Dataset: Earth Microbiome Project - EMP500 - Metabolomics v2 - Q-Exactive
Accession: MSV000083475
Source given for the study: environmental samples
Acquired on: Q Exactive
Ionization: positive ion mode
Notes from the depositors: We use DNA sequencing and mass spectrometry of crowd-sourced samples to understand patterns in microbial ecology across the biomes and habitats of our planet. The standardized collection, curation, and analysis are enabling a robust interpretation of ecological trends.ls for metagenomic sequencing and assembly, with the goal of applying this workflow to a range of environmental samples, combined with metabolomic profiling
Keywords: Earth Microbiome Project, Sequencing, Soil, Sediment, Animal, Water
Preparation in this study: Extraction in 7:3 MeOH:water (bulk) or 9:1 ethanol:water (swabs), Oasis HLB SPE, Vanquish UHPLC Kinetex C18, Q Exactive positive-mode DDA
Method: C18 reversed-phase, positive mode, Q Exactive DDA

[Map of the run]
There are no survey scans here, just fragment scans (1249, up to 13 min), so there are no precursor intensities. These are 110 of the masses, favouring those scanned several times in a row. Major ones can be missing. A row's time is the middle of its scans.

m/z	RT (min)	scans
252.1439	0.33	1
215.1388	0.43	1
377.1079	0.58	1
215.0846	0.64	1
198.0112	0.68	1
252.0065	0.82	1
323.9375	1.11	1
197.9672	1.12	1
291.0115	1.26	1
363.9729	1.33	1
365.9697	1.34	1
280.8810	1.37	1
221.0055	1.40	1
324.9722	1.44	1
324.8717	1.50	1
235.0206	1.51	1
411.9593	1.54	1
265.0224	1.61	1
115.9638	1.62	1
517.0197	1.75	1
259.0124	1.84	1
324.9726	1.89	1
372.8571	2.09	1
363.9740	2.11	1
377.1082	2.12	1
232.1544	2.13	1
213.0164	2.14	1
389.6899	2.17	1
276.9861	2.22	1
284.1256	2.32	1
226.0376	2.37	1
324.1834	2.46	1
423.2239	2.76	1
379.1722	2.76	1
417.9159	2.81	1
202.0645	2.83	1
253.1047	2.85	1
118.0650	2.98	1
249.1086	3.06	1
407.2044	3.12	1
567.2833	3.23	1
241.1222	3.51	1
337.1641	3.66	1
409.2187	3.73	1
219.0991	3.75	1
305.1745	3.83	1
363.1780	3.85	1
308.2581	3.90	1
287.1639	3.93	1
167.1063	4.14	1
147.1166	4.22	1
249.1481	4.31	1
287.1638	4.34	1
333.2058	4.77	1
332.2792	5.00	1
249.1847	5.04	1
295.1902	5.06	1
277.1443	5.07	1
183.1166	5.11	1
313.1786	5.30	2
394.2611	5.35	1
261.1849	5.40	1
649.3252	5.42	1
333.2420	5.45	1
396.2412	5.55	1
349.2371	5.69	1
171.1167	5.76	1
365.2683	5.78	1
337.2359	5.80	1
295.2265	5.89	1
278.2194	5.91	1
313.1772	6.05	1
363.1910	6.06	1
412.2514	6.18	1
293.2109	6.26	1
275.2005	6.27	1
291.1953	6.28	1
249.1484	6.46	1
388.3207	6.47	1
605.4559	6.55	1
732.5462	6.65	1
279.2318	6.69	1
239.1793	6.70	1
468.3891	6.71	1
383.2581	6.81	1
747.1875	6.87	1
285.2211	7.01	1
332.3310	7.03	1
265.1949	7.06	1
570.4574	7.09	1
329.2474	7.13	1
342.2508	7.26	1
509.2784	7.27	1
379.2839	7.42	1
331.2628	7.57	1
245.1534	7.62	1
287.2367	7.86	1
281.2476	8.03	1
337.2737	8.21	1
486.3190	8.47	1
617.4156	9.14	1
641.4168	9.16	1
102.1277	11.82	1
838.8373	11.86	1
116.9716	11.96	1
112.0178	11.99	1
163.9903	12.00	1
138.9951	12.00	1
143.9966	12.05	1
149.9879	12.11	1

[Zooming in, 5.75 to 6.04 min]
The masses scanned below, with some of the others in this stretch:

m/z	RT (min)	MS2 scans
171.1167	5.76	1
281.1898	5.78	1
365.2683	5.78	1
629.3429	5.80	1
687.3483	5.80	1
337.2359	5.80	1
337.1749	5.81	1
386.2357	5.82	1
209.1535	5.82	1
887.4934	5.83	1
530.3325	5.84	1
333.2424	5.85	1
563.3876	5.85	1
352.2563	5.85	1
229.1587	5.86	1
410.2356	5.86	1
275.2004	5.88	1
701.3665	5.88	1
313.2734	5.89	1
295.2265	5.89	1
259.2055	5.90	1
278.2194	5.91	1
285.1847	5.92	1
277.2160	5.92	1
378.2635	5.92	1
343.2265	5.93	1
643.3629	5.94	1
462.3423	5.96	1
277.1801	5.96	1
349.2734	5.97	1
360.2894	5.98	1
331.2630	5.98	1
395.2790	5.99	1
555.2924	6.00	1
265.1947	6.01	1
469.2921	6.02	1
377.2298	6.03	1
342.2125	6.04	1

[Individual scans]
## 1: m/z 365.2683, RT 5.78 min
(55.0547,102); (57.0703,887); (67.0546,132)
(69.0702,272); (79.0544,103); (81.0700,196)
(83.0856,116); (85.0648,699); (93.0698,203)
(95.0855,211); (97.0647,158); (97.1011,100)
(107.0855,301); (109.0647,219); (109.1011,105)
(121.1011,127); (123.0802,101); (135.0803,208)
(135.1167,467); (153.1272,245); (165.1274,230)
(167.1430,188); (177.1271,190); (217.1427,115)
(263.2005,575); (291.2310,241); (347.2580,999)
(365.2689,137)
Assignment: Likely formula C22H36O4 ([M+H]+, ion C22H37O4+).
Peak assignments: 55.0547: C4H7+; 57.0703: C4H9+; 67.0546: C5H7+; 69.0702: C5H9+; 79.0544: C6H7+; 81.0700: C6H9+; 83.0856: C6H11+; 85.0648: C5H9O+; 93.0698: C7H9+; 95.0855: C7H11+; 97.0647: C6H9O+; 97.1011: C7H13+; 107.0855: C8H11+; 109.0647: C7H9O+; 109.1011: C8H13+; 121.1011: C9H13+; 123.0802: C8H11O+; 135.0803: C9H11O+; 135.1167: C10H15+; 153.1272: C10H17O+; 165.1274: C11H17O+; 167.1430: C11H19O+; 177.1271: C12H17O+; 217.1427: C11H21O4+; 263.2005: C17H27O2+; 291.2310: C19H31O2+; 347.2580: C22H35O3+; 365.2689: C22H37O4+ (precursor)

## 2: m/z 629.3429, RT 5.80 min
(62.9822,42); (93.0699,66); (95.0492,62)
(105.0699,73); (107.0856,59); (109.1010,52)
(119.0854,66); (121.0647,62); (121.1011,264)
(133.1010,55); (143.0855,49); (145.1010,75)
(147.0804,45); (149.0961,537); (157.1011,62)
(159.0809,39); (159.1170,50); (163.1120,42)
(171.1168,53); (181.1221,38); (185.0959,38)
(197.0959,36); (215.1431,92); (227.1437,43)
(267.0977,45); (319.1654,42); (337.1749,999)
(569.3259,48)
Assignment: By mass alone: 171.1168 C13H15+, 157.1011 C12H13+, 149.0961 C10H13O+, 133.1010 C10H13+, 121.1011 C9H13+, 121.0647 C8H9O+, 119.0854 C9H11+, 109.1010 C8H13+, 107.0856 C8H11+, 105.0699 C8H9+, 95.0492 C6H7O+, 93.0699 C7H9+. Candidate ion formulas, none certain: C34H49N2O9+ 0.46. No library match.

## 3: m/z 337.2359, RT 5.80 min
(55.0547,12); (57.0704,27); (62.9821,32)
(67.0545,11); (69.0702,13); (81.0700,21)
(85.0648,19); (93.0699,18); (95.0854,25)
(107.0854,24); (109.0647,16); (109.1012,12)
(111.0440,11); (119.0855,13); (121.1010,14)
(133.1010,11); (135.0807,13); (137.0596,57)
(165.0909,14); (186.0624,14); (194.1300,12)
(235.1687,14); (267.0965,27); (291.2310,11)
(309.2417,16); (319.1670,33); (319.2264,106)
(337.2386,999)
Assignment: Ion formula probably C20H33O4+. This scan alone may not settle the call.
Candidates for C20H32O4 [M+H]+, with the chance of each: Dihydroagathic acid, C=C1CCC2C(C)(C(=O)O)CCCC2(C)C1CCC(C)CC(=O)O, p=14%; not listed, p=86%
Peak assignments: 55.0547: C4H7+; 57.0704: C4H9+; 67.0545: C5H7+; 69.0702: C5H9+; 81.0700: C6H9+; 85.0648: C5H9O+; 93.0699: C7H9+; 95.0854: C7H11+; 107.0854: C8H11+; 109.0647: C7H9O+; 109.1012: C8H13+; 111.0440: C6H7O2+; 119.0855: C9H11+; 121.1010: C9H13+; 133.1010: C10H13+; 135.0807: C9H11O+; 137.0596: C8H9O2+; 165.0909: C10H13O2+; 194.1300: C12H18O2+•; 235.1687: C15H23O2+; 291.2310: C19H31O2+; 309.2417: C19H33O3+; 319.2264: C20H31O3+; 337.2386: C20H33O4+ (precursor)

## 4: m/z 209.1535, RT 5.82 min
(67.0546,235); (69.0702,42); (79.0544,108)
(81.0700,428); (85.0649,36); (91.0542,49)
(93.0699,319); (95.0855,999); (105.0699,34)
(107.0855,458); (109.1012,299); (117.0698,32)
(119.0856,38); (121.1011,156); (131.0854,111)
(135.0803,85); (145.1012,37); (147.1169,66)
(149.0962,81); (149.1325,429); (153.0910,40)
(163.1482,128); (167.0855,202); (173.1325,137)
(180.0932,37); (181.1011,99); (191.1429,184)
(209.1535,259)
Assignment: Ion formula C13H21O2+; adduct and structure open.
Peak assignments: 67.0546: C5H7+; 69.0702: C5H9+; 79.0544: C6H7+; 81.0700: C6H9+; 91.0542: C7H7+; 93.0699: C7H9+; 95.0855: C7H11+; 107.0855: C8H11+; 109.1012: C8H13+; 121.1011: C9H13+; 131.0854: C10H11+; 135.0803: C9H11O+; 147.1169: C11H15+; 149.0962: C10H13O+; 149.1325: C11H17+; 163.1482: C12H19+; 173.1325: C13H17+; 191.1429: C13H19O+; 209.1535: C13H21O2+ (precursor)

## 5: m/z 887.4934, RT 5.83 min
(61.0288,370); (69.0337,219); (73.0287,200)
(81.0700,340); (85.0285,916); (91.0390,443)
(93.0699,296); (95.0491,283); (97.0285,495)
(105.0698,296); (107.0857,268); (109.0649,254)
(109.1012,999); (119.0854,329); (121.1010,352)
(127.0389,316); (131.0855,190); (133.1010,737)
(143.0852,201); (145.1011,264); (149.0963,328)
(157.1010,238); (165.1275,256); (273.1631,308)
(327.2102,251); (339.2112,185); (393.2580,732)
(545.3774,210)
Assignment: By mass alone: 165.1275 C11H17O+, 157.1010 C12H13+, 149.0963 C10H13O+, 143.0852 C11H11+, 133.1010 C10H13+, 131.0855 C10H11+, 127.0389 C6H7O3+, 121.1010 C9H13+, 119.0854 C9H11+, 109.1012 C8H13+, 109.0649 C7H9O+, 107.0857 C8H11+, 105.0698 C8H9+, 97.0285 C5H5O2+, 95.0491 C6H7O+, 93.0699 C7H9+, 91.0390 C3H7O3+, 85.0285 C4H5O2+, 81.0700 C6H9+, 73.0287 C3H5O2+, 69.0337 C4H5O+, 61.0288 C2H5O2+. No confident formula. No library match.

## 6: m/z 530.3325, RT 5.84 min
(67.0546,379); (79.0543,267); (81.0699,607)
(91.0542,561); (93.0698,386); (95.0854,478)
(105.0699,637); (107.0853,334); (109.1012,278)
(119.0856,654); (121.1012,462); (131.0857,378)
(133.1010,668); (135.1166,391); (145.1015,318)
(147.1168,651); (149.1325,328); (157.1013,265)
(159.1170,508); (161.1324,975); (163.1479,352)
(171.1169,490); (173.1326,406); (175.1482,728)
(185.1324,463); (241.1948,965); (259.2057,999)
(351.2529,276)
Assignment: Likely formula C27H44O9 ([M+NH4]+, ion C27H48NO9+).
Peak assignments: 67.0546: C5H7+; 79.0543: C6H7+; 81.0699: C6H9+; 91.0542: C7H7+; 93.0698: C7H9+; 95.0854: C7H11+; 105.0699: C8H9+; 107.0853: C8H11+; 109.1012: C8H13+; 119.0856: C9H11+; 121.1012: C9H13+; 131.0857: C10H11+; 133.1010: C10H13+; 135.1166: C10H15+; 147.1168: C11H15+; 149.1325: C11H17+; 157.1013: C12H13+; 159.1170: C12H15+; 161.1324: C12H17+; 163.1479: C12H19+; 171.1169: C13H15+; 173.1326: C13H17+; 175.1482: C13H19+; 185.1324: C14H17+; 241.1948: C18H25+; 259.2057: C18H27O+; 351.2529: C21H35O4+

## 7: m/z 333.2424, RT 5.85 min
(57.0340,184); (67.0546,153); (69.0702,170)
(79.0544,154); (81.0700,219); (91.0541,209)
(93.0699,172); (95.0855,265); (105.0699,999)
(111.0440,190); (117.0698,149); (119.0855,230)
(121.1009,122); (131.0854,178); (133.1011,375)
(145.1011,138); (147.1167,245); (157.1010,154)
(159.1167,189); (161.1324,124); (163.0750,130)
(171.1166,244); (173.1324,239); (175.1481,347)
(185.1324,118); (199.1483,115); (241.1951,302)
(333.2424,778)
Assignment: Ion formula C21H33O3+; adduct and structure open.
Peak assignments: 57.0340: C3H5O+; 67.0546: C5H7+; 69.0702: C5H9+; 79.0544: C6H7+; 81.0700: C6H9+; 91.0541: C7H7+; 93.0699: C7H9+; 95.0855: C7H11+; 105.0699: C8H9+; 111.0440: C6H7O2+; 117.0698: C9H9+; 119.0855: C9H11+; 121.1009: C9H13+; 131.0854: C10H11+; 133.1011: C10H13+; 147.1167: C11H15+; 157.1010: C12H13+; 159.1167: C12H15+; 161.1324: C12H17+; 163.0750: C10H11O2+; 171.1166: C13H15+; 173.1324: C13H17+; 175.1481: C13H19+; 185.1324: C14H17+; 199.1483: C15H19+; 241.1951: C18H25+; 333.2424: C21H33O3+ (precursor)

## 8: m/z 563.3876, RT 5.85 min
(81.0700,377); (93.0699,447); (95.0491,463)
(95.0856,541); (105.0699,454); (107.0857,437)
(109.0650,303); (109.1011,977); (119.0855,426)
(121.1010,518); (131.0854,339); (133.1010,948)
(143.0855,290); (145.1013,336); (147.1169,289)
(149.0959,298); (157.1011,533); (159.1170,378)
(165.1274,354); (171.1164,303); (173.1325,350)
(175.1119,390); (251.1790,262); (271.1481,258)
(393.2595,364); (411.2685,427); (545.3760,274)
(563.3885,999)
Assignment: Ion formula probably C40H51O2+.
Candidates for C40H52O3 [M+H-H2O]+, with the chance of each: CC(C#CC1=C(C)C=CCC1(C)C)=CC=CC(C)=CC=CC=C(C)C=CC=C(C)C(O)=CC(=O)C1(C)CC(O)CC1(C)C (in silico), p=7%; CC(C#CC1=C(C)C=CCC1(C)C)=CC=CC(C)=CC=CC=C(C)C=CC=C(C)C(=O)CC1(O)C(C)CC(=O)CC1(C)C (in silico), p=5%; not listed, p=88%
Peak assignments: 81.0700: C6H9+; 93.0699: C7H9+; 95.0491: C6H7O+; 95.0856: C7H11+; 105.0699: C8H9+; 107.0857: C8H11+; 109.0650: C7H9O+; 109.1011: C8H13+; 119.0855: C9H11+; 121.1010: C9H13+; 131.0854: C10H11+; 133.1010: C10H13+; 143.0855: C11H11+; 147.1169: C11H15+; 149.0959: C10H13O+; 157.1011: C12H13+; 159.1170: C12H15+; 165.1274: C11H17O+; 171.1164: C13H15+; 173.1325: C13H17+; 175.1119: C12H15O+; 251.1790: C19H23+; 271.1481: C21H19+; 411.2685: C30H35O+; 545.3760: C40H49O+; 563.3885: C40H51O2+ (precursor)

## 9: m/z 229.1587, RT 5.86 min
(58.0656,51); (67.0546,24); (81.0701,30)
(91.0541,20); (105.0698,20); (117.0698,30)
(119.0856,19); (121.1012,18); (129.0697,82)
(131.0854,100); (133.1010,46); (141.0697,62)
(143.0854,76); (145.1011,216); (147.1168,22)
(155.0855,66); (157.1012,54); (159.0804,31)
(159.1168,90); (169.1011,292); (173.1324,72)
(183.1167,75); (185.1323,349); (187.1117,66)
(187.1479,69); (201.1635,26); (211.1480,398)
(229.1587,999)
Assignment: Ion formula C16H21O+; adduct and structure open.
Peak assignments: 67.0546: C5H7+; 81.0701: C6H9+; 91.0541: C7H7+; 105.0698: C8H9+; 117.0698: C9H9+; 119.0856: C9H11+; 121.1012: C9H13+; 129.0697: C10H9+; 131.0854: C10H11+; 133.1010: C10H13+; 141.0697: C11H9+; 143.0854: C11H11+; 147.1168: C11H15+; 155.0855: C12H11+; 157.1012: C12H13+; 159.0804: C11H11O+; 159.1168: C12H15+; 169.1011: C13H13+; 173.1324: C13H17+; 183.1167: C14H15+; 185.1323: C14H17+; 187.1117: C13H15O+; 187.1479: C14H19+; 201.1635: C15H21+; 211.1480: C16H19+; 229.1587: C16H21O+ (precursor)

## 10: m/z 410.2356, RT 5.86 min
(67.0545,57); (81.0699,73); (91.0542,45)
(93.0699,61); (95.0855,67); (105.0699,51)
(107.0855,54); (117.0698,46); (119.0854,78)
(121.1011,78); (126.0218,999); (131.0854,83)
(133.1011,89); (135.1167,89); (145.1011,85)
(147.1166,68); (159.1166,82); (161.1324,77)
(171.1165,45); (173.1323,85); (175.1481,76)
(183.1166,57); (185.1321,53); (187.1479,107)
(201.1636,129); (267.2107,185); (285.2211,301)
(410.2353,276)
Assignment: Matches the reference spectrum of FA 20:5 amide of taurine: C22H35NO4S, ion [M+H]+. Compound class: N-acyl amide.
Peak assignments: 81.0699: C6H9+; 91.0542: C7H7+; 93.0699: C7H9+; 95.0855: C7H11+; 105.0699: C8H9+; 107.0855: C8H11+; 117.0698: C9H9+; 119.0854: C9H11+; 121.1011: C9H13+; 126.0218: C2H8NO3S+; 131.0854: C10H11+; 133.1011: C10H13+; 135.1167: C10H15+; 147.1166: C11H15+; 159.1166: C12H15+; 161.1324: C12H17+; 171.1165: C13H15+; 173.1323: C13H17+; 175.1481: C13H19+; 183.1166: C14H15+; 185.1321: C14H17+; 187.1479: C14H19+; 201.1636: C15H21+; 267.2107: C20H27+; 285.2211: C20H29O+; 410.2353: C22H36NO4S+ (precursor)

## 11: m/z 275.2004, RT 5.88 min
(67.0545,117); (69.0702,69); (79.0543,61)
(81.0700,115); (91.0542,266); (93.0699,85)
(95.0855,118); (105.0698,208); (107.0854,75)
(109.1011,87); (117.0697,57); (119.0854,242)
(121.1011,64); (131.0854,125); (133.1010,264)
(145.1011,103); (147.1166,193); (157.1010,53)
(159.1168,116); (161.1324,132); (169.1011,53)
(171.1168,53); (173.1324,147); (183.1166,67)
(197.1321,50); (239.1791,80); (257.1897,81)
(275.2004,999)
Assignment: Ion formula C18H27O2+; adduct and structure open. Class: Fatty Acyls.
Peak assignments: 67.0545: C5H7+; 69.0702: C5H9+; 79.0543: C6H7+; 81.0700: C6H9+; 91.0542: C7H7+; 93.0699: C7H9+; 95.0855: C7H11+; 105.0698: C8H9+; 107.0854: C8H11+; 109.1011: C8H13+; 117.0697: C9H9+; 119.0854: C9H11+; 121.1011: C9H13+; 131.0854: C10H11+; 133.1010: C10H13+; 147.1166: C11H15+; 157.1010: C12H13+; 159.1168: C12H15+; 161.1324: C12H17+; 171.1168: C13H15+; 173.1324: C13H17+; 197.1321: C15H17+; 239.1791: C18H23+; 257.1897: C18H25O+; 275.2004: C18H27O2+ (precursor)

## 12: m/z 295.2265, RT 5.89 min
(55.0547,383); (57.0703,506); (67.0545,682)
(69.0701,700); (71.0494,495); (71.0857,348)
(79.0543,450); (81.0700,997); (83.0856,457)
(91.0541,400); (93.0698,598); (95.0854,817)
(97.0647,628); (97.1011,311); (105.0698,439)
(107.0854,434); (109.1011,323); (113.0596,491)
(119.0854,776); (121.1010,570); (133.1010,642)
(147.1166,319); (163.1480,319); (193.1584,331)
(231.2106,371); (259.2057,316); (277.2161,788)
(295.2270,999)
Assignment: Ion formula C18H31O3+; adduct and structure open.
Peak assignments: 55.0547: C4H7+; 57.0703: C4H9+; 67.0545: C5H7+; 69.0701: C5H9+; 71.0494: C4H7O+; 71.0857: C5H11+; 79.0543: C6H7+; 81.0700: C6H9+; 83.0856: C6H11+; 91.0541: C7H7+; 93.0698: C7H9+; 95.0854: C7H11+; 97.0647: C6H9O+; 97.1011: C7H13+; 105.0698: C8H9+; 107.0854: C8H11+; 109.1011: C8H13+; 113.0596: C6H9O2+; 119.0854: C9H11+; 121.1010: C9H13+; 133.1010: C10H13+; 147.1166: C11H15+; 163.1480: C12H19+; 193.1584: C13H21O+; 231.2106: C17H27+; 259.2057: C18H27O+; 277.2161: C18H29O2+; 295.2270: C18H31O3+ (precursor)

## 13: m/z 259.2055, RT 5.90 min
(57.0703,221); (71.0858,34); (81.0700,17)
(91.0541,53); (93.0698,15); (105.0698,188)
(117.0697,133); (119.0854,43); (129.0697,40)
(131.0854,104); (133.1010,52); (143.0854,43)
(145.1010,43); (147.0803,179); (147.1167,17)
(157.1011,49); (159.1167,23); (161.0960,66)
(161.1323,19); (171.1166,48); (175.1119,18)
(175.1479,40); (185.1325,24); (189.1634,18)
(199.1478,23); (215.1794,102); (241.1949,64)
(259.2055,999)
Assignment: Ion formula C18H27O+; adduct and structure open.
Peak assignments: 57.0703: C4H9+; 71.0858: C5H11+; 81.0700: C6H9+; 91.0541: C7H7+; 93.0698: C7H9+; 105.0698: C8H9+; 117.0697: C9H9+; 119.0854: C9H11+; 129.0697: C10H9+; 131.0854: C10H11+; 133.1010: C10H13+; 143.0854: C11H11+; 147.0803: C10H11O+; 147.1167: C11H15+; 157.1011: C12H13+; 159.1167: C12H15+; 161.0960: C11H13O+; 161.1323: C12H17+; 171.1166: C13H15+; 175.1119: C12H15O+; 175.1479: C13H19+; 185.1325: C14H17+; 189.1634: C14H21+; 199.1478: C15H19+; 215.1794: C16H23+; 241.1949: C18H25+; 259.2055: C18H27O+ (precursor)

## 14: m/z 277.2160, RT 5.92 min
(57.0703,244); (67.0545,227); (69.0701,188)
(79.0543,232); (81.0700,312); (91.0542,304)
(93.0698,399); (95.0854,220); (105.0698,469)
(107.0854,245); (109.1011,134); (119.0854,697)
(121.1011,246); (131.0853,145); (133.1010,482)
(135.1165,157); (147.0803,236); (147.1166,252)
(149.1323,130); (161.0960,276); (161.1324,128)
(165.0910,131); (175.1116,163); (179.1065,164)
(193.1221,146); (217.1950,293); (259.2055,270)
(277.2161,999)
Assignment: Ion formula C18H29O2+; adduct and structure open.
Peak assignments: 57.0703: C4H9+; 67.0545: C5H7+; 69.0701: C5H9+; 79.0543: C6H7+; 81.0700: C6H9+; 91.0542: C7H7+; 93.0698: C7H9+; 95.0854: C7H11+; 105.0698: C8H9+; 107.0854: C8H11+; 109.1011: C8H13+; 119.0854: C9H11+; 121.1011: C9H13+; 131.0853: C10H11+; 133.1010: C10H13+; 135.1165: C10H15+; 147.0803: C10H11O+; 147.1166: C11H15+; 149.1323: C11H17+; 161.0960: C11H13O+; 161.1324: C12H17+; 165.0910: C10H13O2+; 175.1116: C12H15O+; 179.1065: C11H15O2+; 193.1221: C12H17O2+; 217.1950: C16H25+; 259.2055: C18H27O+; 277.2161: C18H29O2+ (precursor)

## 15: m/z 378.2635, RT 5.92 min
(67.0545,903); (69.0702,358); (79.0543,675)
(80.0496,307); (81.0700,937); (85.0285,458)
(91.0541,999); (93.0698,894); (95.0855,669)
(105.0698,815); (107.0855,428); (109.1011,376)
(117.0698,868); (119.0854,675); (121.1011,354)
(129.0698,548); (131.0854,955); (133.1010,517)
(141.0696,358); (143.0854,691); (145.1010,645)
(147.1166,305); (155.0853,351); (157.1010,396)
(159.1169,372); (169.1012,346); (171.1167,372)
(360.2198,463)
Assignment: Ion formula C22H36NO4+; adduct and structure open.
Peak assignments: 67.0545: C5H7+; 69.0702: C5H9+; 79.0543: C6H7+; 81.0700: C6H9+; 85.0285: C4H5O2+; 91.0541: C7H7+; 93.0698: C7H9+; 95.0855: C7H11+; 105.0698: C8H9+; 107.0855: C8H11+; 109.1011: C8H13+; 117.0698: C9H9+; 119.0854: C9H11+; 121.1011: C9H13+; 129.0698: C10H9+; 131.0854: C10H11+; 133.1010: C10H13+; 141.0696: C11H9+; 143.0854: C11H11+; 147.1166: C11H15+; 155.0853: C12H11+; 157.1010: C12H13+; 159.1169: C12H15+; 169.1012: C13H13+; 171.1167: C13H15+

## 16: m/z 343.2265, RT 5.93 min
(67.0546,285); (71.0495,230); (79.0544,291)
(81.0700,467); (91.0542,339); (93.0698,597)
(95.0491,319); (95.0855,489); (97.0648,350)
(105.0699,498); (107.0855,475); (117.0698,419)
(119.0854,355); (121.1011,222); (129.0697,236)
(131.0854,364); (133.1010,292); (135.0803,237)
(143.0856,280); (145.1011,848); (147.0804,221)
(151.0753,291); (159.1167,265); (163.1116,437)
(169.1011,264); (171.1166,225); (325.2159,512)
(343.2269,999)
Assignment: Ion formula C22H31O3+; adduct and structure open.
Peak assignments: 67.0546: C5H7+; 71.0495: C4H7O+; 79.0544: C6H7+; 81.0700: C6H9+; 91.0542: C7H7+; 93.0698: C7H9+; 95.0491: C6H7O+; 95.0855: C7H11+; 97.0648: C6H9O+; 105.0699: C8H9+; 107.0855: C8H11+; 117.0698: C9H9+; 119.0854: C9H11+; 121.1011: C9H13+; 129.0697: C10H9+; 131.0854: C10H11+; 133.1010: C10H13+; 135.0803: C9H11O+; 143.0856: C11H11+; 147.0804: C10H11O+; 151.0753: C9H11O2+; 159.1167: C12H15+; 163.1116: C11H15O+; 169.1011: C13H13+; 171.1166: C13H15+; 325.2159: C22H29O2+; 343.2269: C22H31O3+ (precursor)

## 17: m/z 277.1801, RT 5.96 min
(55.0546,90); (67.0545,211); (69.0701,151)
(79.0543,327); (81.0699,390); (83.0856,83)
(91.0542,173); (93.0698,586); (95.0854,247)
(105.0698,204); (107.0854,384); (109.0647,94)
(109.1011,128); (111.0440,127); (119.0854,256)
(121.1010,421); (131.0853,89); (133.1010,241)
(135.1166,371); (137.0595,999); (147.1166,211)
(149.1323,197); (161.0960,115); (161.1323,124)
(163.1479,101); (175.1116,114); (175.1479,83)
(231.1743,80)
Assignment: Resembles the [M+H-H2O]+ spectrum of FA 18:4;O (m/z 275.2006); the precursor differs by +O -CH2. Ion formula C17H25O3+. The scaffold is a hypothesis.
Peak assignments: 55.0546: C4H7+; 67.0545: C5H7+; 69.0701: C5H9+; 79.0543: C6H7+; 81.0699: C6H9+; 83.0856: C6H11+; 91.0542: C7H7+; 93.0698: C7H9+; 95.0854: C7H11+; 105.0698: C8H9+; 107.0854: C8H11+; 109.0647: C7H9O+; 109.1011: C8H13+; 111.0440: C6H7O2+; 119.0854: C9H11+; 121.1010: C9H13+; 131.0853: C10H11+; 133.1010: C10H13+; 135.1166: C10H15+; 137.0595: C8H9O2+; 147.1166: C11H15+; 161.0960: C11H13O+; 161.1323: C12H17+; 175.1116: C12H15O+; 231.1743: C16H23O+

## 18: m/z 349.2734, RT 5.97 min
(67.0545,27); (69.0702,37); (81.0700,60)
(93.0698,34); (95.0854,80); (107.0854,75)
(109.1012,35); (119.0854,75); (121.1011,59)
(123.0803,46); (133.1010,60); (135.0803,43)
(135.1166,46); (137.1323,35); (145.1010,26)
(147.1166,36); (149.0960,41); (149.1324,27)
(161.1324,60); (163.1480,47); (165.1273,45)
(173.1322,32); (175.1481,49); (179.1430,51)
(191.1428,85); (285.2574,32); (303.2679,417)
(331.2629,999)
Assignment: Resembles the [M+H-H2O]+ spectrum of Prostaglandin A1 (CCCCCC(O)C=CC1C=CC(=O)C1CCCCCCC(=O)O, m/z 319.2268); the precursor differs by +C2H6. That gives C22H37O3+. The formula is firmer than the structure.
Peak assignments: 67.0545: C5H7+; 69.0702: C5H9+; 81.0700: C6H9+; 93.0698: C7H9+; 95.0854: C7H11+; 107.0854: C8H11+; 109.1012: C8H13+; 119.0854: C9H11+; 121.1011: C9H13+; 123.0803: C8H11O+; 133.1010: C10H13+; 135.0803: C9H11O+; 135.1166: C10H15+; 137.1323: C10H17+; 147.1166: C11H15+; 149.1324: C11H17+; 161.1324: C12H17+; 163.1480: C12H19+; 165.1273: C11H17O+; 173.1322: C13H17+; 175.1481: C13H19+; 191.1428: C13H19O+; 285.2574: C21H33+; 303.2679: C21H35O+; 331.2629: C22H35O2+

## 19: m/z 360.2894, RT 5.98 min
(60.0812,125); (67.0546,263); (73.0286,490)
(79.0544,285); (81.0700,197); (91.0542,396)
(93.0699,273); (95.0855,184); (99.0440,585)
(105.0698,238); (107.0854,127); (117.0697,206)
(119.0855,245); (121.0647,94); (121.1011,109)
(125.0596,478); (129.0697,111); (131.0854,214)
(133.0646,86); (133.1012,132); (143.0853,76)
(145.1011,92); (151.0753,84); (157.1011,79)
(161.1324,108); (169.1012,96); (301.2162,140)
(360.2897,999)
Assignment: Ion formula probably C23H38NO2+.
Peak assignments: 60.0812: C3H10N+; 67.0546: C5H7+; 73.0286: C3H5O2+; 79.0544: C6H7+; 81.0700: C6H9+; 91.0542: C7H7+; 93.0699: C7H9+; 95.0855: C7H11+; 99.0440: C5H7O2+; 105.0698: C8H9+; 107.0854: C8H11+; 117.0697: C9H9+; 119.0855: C9H11+; 121.0647: C8H9O+; 121.1011: C9H13+; 125.0596: C7H9O2+; 129.0697: C10H9+; 131.0854: C10H11+; 133.0646: C9H9O+; 133.1012: C10H13+; 143.0853: C11H11+; 151.0753: C9H11O2+; 157.1011: C12H13+; 161.1324: C12H17+; 169.1012: C13H13+; 301.2162: C20H29O2+; 360.2897: C23H38NO2+ (precursor)

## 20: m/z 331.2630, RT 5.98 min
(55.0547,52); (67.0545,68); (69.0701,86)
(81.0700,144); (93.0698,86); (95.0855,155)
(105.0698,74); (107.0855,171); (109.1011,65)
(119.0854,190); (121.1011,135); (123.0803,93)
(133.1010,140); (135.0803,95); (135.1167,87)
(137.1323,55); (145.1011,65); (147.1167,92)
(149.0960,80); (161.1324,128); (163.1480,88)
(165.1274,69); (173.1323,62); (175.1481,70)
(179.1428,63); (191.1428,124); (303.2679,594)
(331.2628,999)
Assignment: Ion formula C22H35O2+; adduct and structure open.
Peak assignments: 55.0547: C4H7+; 67.0545: C5H7+; 69.0701: C5H9+; 81.0700: C6H9+; 93.0698: C7H9+; 95.0855: C7H11+; 105.0698: C8H9+; 107.0855: C8H11+; 109.1011: C8H13+; 119.0854: C9H11+; 121.1011: C9H13+; 123.0803: C8H11O+; 133.1010: C10H13+; 135.0803: C9H11O+; 135.1167: C10H15+; 137.1323: C10H17+; 147.1167: C11H15+; 149.0960: C10H13O+; 161.1324: C12H17+; 163.1480: C12H19+; 165.1274: C11H17O+; 173.1323: C13H17+; 175.1481: C13H19+; 179.1428: C12H19O+; 191.1428: C13H19O+; 303.2679: C21H35O+; 331.2628: C22H35O2+ (precursor)

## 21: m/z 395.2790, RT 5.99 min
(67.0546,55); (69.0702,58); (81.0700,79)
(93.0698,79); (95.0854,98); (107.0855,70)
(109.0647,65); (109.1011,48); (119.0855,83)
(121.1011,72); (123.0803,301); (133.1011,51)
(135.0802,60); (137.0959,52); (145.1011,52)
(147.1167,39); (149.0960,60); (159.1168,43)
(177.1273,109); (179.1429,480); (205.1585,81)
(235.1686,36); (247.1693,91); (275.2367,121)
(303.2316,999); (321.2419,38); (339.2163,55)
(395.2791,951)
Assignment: Likely formula C23H38O5 ([M+H]+, ion C23H39O5+).
Candidates for C23H38O5 [M+H]+, with the chance of each: CCCCCc1oc(C=CCCCCCCC(=O)OCC(O)CO)c(C)c1C (in silico), p=12%; not listed, p=88%
Peak assignments: 67.0546: C5H7+; 69.0702: C5H9+; 81.0700: C6H9+; 93.0698: C7H9+; 95.0854: C7H11+; 107.0855: C8H11+; 109.0647: C7H9O+; 109.1011: C8H13+; 119.0855: C9H11+; 121.1011: C9H13+; 123.0803: C8H11O+; 133.1011: C10H13+; 135.0802: C9H11O+; 137.0959: C9H13O+; 149.0960: C10H13O+; 159.1168: C12H15+; 177.1273: C12H17O+; 179.1429: C12H19O+; 205.1585: C14H21O+; 247.1693: C16H23O2+; 275.2367: C19H31O+; 303.2316: C20H31O2+; 339.2163: C19H31O5+; 395.2791: C23H39O5+ (precursor)

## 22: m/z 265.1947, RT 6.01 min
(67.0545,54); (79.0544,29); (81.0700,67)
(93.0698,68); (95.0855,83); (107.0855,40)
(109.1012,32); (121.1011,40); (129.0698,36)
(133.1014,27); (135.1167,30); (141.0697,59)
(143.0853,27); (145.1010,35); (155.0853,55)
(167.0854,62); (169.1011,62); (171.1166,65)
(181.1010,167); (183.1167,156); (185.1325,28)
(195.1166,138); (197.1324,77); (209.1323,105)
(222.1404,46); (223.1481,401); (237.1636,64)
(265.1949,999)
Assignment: Ion formula C20H25+; adduct and structure open.
Peak assignments: 67.0545: C5H7+; 79.0544: C6H7+; 81.0700: C6H9+; 93.0698: C7H9+; 95.0855: C7H11+; 107.0855: C8H11+; 109.1012: C8H13+; 121.1011: C9H13+; 129.0698: C10H9+; 133.1014: C10H13+; 135.1167: C10H15+; 141.0697: C11H9+; 143.0853: C11H11+; 155.0853: C12H11+; 167.0854: C13H11+; 169.1011: C13H13+; 171.1166: C13H15+; 181.1010: C14H13+; 183.1167: C14H15+; 185.1325: C14H17+; 195.1166: C15H15+; 197.1324: C15H17+; 209.1323: C16H17+; 222.1404: C17H18+•; 223.1481: C17H19+; 237.1636: C18H21+; 265.1949: C20H25+ (precursor)

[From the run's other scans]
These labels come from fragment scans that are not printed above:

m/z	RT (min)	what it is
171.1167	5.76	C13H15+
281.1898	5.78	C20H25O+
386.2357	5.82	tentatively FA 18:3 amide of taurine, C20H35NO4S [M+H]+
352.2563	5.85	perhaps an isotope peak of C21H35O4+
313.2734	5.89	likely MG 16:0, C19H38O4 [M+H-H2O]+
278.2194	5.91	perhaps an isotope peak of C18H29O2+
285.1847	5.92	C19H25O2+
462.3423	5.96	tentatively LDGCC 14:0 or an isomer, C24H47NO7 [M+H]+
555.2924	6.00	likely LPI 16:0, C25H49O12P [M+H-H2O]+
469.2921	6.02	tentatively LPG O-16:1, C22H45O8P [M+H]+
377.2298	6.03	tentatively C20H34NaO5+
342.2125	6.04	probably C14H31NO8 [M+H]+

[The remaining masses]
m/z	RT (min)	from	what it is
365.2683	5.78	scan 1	probably C22H36O4 [M+H]+
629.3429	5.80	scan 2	unassigned
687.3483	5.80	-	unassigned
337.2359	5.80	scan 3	tentatively C20H33O4+
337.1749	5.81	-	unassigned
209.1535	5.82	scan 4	C13H21O2+
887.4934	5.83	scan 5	unassigned
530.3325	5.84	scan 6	probably C27H44O9 [M+NH4]+
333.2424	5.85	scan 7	C21H33O3+
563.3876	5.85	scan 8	tentatively C40H51O2+
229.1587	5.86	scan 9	C16H21O+
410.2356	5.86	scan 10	putatively FA 20:5 amide of taurine, C22H35NO4S [M+H]+
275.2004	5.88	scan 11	C18H27O2+
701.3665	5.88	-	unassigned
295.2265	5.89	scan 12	C18H31O3+
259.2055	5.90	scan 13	C18H27O+
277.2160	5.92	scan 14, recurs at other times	C18H29O2+ (perhaps background, or a peak's tail)
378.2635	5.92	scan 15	C22H36NO4+
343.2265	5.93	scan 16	C22H31O3+
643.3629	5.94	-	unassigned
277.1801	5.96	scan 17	C17H25O3+
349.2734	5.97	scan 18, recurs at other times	C22H37O3+ (perhaps background, or a peak's tail)
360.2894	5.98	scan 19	tentatively C23H38NO2+
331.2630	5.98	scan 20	C22H35O2+
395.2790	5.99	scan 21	probably C23H38O5 [M+H]+
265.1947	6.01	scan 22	C20H25+